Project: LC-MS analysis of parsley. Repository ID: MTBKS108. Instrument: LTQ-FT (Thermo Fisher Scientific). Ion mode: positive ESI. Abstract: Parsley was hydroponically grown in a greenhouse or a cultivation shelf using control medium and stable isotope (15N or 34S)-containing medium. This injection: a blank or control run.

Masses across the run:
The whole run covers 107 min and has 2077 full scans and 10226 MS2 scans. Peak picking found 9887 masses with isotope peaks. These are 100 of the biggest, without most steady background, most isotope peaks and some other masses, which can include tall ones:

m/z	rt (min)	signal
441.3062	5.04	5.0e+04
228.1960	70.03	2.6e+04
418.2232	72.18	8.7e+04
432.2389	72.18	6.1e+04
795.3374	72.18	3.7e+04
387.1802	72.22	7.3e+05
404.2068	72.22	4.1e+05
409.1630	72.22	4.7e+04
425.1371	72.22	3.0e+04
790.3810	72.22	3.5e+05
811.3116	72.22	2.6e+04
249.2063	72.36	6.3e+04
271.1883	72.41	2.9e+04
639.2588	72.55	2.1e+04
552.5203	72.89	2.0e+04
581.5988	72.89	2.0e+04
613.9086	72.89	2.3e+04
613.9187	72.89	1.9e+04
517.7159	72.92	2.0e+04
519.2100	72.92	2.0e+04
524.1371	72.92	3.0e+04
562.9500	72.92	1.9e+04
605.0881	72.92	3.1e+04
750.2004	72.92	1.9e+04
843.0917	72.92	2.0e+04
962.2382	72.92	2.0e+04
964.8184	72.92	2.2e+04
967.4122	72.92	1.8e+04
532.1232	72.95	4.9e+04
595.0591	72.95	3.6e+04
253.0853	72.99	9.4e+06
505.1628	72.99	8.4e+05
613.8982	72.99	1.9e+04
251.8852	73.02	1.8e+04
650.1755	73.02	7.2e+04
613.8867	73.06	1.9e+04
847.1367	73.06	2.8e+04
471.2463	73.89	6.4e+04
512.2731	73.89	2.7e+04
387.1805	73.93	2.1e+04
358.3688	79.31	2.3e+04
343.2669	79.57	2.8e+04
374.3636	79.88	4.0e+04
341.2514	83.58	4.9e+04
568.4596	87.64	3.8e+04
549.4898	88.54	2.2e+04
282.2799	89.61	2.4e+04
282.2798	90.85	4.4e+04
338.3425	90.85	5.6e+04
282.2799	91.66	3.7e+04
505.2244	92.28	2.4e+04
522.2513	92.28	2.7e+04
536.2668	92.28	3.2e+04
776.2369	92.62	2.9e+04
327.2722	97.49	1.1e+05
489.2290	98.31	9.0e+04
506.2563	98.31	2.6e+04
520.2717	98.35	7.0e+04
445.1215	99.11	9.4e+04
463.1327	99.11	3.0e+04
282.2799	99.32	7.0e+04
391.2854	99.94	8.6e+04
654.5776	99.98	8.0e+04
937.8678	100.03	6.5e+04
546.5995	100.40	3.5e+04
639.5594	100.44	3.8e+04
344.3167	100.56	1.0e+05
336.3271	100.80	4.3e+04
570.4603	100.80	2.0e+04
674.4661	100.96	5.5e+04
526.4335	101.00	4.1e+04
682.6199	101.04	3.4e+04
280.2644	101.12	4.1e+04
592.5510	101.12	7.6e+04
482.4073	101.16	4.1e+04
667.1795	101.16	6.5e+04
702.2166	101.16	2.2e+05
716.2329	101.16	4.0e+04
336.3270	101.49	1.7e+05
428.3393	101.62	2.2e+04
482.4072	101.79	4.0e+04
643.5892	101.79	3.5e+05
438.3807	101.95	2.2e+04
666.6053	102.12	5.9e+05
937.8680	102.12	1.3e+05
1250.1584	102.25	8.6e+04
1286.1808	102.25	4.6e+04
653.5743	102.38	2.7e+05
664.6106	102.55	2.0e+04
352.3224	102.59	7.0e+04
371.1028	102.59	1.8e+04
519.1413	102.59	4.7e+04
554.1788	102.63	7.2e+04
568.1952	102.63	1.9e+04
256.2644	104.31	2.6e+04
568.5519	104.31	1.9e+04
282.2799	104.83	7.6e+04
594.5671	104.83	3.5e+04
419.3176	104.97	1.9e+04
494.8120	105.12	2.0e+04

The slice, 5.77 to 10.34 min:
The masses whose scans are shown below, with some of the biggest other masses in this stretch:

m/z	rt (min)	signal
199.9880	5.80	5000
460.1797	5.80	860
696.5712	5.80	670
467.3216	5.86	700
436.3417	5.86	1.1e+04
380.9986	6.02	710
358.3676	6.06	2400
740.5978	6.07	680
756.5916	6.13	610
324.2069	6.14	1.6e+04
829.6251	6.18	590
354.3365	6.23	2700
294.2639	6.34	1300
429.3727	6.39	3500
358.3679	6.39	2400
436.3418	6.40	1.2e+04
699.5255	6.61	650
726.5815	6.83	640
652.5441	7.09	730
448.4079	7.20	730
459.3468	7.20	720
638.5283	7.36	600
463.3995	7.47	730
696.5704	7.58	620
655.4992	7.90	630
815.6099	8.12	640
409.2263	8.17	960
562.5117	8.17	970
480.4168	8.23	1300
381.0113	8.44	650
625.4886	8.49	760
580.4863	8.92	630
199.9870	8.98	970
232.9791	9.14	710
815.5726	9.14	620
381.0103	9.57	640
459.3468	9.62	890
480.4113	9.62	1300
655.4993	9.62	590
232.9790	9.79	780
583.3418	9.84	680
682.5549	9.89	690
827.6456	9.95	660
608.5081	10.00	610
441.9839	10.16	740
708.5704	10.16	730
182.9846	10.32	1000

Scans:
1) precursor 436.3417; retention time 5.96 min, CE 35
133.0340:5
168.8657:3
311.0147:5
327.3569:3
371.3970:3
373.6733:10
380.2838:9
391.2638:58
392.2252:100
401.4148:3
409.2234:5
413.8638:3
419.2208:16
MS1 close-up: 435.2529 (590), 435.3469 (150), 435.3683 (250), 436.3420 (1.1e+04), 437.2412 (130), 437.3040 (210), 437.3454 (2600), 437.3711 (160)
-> Tentative composition C26H46NO4+. Some main peaks are unassigned, so the spectrum may be mixed.

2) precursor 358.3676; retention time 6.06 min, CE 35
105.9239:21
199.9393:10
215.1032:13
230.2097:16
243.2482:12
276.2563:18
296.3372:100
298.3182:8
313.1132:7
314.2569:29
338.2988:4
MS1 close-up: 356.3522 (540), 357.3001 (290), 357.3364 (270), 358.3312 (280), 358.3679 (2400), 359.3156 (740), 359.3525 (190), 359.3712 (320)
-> Tentative composition C22H48NO2+. Some main peaks are unassigned, so the spectrum may be mixed.

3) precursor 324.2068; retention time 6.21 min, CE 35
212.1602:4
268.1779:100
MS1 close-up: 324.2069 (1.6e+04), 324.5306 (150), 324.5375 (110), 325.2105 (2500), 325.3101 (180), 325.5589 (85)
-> Tentative composition C20H26N3O+. A better scan would help confirm this. Some main peaks are unassigned, so the spectrum may be mixed.

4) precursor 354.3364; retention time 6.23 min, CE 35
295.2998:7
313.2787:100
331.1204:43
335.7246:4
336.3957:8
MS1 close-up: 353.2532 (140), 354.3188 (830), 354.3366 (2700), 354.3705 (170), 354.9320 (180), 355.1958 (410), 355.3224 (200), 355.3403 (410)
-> Tentative composition C22H44NO2+. Some main peaks are unassigned, so the spectrum may be mixed.

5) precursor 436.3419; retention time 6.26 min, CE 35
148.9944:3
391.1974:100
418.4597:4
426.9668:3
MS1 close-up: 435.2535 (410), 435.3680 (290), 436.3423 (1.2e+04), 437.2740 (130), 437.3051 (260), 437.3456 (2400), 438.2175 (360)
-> Tentative composition C26H46NO4+. Some main peaks are unassigned, so the spectrum may be mixed.

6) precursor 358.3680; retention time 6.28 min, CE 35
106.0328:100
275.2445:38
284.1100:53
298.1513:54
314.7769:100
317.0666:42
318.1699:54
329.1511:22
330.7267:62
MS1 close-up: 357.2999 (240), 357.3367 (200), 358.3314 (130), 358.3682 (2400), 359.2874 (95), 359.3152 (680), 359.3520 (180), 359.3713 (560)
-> Tentative composition C22H48NO2+. Some main peaks are unassigned, so the spectrum may be mixed.

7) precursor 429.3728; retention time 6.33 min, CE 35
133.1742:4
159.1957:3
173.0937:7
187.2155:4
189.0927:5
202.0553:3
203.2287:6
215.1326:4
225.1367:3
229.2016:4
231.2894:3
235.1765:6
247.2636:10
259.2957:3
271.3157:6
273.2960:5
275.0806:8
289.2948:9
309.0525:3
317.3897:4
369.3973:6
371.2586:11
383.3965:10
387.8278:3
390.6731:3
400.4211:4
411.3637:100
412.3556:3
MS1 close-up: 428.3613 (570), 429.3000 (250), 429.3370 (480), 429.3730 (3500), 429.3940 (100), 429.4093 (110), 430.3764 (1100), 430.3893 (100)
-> Tentative composition C29H49O2+.
Assigned peaks:
  m/z 411.3637 C29H47O+ (H2O lost)

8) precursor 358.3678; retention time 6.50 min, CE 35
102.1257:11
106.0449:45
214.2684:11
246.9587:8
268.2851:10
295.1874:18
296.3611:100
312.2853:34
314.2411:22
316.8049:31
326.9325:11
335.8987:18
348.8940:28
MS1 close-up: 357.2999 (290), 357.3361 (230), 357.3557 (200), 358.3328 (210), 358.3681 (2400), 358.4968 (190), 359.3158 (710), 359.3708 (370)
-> Tentative composition C22H48NO2+. Some main peaks are unassigned, so the spectrum may be mixed.

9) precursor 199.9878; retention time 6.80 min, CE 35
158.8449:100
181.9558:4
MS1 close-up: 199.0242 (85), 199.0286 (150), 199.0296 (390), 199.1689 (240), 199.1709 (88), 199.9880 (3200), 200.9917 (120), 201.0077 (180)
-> Reads as inorganic or metal-containing ion. A better scan would help confirm this.

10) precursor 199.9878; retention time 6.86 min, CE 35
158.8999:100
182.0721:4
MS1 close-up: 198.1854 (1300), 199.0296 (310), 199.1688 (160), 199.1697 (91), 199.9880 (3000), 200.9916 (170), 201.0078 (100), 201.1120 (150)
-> Reads as inorganic or metal-containing ion.

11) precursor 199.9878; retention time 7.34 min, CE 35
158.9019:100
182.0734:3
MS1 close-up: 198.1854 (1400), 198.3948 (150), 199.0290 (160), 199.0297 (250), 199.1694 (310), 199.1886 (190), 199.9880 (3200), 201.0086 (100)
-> Reads as inorganic or metal-containing ion.

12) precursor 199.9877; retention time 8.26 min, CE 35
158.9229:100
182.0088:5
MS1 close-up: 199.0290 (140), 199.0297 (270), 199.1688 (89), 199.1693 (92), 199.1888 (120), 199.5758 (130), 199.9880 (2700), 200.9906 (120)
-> Reads as inorganic or metal-containing ion. A better scan would help confirm this.

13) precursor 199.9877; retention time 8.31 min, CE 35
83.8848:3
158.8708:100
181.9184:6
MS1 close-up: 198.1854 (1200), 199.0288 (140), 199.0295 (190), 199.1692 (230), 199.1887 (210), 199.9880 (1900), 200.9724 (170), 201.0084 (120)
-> Reads as inorganic or metal-containing ion.

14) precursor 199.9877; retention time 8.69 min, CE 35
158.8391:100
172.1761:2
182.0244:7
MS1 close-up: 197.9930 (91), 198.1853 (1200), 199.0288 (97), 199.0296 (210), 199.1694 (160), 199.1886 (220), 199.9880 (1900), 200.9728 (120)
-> Reads as inorganic or metal-containing ion. A better scan would help confirm this.

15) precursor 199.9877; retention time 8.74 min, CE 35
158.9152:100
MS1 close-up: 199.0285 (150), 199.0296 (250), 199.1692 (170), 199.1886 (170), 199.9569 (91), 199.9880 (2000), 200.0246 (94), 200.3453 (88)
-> Reads as inorganic or metal-containing ion. A better scan would help confirm this.

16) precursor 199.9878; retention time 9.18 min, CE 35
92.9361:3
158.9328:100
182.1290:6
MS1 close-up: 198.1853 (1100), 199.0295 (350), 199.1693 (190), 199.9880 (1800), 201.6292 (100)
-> Reads as inorganic or metal-containing ion. A better scan would help confirm this.

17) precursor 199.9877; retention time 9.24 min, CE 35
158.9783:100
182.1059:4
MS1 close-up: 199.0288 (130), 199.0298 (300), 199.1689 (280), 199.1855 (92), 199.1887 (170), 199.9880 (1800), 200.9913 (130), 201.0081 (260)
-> Reads as inorganic or metal-containing ion.

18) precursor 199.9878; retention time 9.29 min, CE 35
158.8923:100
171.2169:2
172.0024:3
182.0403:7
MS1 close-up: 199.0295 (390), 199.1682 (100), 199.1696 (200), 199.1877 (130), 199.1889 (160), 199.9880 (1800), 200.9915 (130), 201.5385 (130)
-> Reads as inorganic or metal-containing ion. A better scan would help confirm this.

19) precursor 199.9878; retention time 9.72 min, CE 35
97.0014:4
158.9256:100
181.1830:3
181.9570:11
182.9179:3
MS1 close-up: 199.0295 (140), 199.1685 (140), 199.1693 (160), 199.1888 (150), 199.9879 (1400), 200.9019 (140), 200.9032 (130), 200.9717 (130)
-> Reads as inorganic or metal-containing ion.

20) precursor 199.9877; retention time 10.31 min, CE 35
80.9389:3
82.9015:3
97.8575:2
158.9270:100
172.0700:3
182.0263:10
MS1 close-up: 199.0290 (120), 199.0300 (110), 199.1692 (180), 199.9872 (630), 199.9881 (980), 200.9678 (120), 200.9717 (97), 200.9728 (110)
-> Reads as inorganic or metal-containing ion.

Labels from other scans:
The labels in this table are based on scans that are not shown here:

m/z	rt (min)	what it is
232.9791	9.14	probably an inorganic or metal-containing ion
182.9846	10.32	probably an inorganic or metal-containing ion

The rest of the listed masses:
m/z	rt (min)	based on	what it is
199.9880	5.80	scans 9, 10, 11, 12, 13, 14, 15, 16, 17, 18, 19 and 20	probably an inorganic or metal-containing ion
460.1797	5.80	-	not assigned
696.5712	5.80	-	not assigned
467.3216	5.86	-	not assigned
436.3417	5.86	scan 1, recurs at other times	tentatively C26H46NO4+ (the spectrum may be mixed) (perhaps background, or a peak's tail)
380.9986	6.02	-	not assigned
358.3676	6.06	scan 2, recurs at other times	tentatively C22H48NO2+ (the spectrum may be mixed) (perhaps background, or a peak's tail)
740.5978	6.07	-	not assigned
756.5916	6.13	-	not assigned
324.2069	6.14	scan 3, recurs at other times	tentatively C20H26N3O+ (the spectrum may be mixed) (perhaps background, or a peak's tail)
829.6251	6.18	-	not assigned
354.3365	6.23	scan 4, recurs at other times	tentatively C22H44NO2+ (the spectrum may be mixed) (perhaps background, or a peak's tail)
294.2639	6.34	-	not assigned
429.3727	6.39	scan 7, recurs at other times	tentatively C29H49O2+ (perhaps background, or a peak's tail)
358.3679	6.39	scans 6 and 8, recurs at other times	tentatively C22H48NO2+ (the spectrum may be mixed) (perhaps background, or a peak's tail)
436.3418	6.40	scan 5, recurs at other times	tentatively C26H46NO4+ (the spectrum may be mixed) (perhaps background, or a peak's tail)
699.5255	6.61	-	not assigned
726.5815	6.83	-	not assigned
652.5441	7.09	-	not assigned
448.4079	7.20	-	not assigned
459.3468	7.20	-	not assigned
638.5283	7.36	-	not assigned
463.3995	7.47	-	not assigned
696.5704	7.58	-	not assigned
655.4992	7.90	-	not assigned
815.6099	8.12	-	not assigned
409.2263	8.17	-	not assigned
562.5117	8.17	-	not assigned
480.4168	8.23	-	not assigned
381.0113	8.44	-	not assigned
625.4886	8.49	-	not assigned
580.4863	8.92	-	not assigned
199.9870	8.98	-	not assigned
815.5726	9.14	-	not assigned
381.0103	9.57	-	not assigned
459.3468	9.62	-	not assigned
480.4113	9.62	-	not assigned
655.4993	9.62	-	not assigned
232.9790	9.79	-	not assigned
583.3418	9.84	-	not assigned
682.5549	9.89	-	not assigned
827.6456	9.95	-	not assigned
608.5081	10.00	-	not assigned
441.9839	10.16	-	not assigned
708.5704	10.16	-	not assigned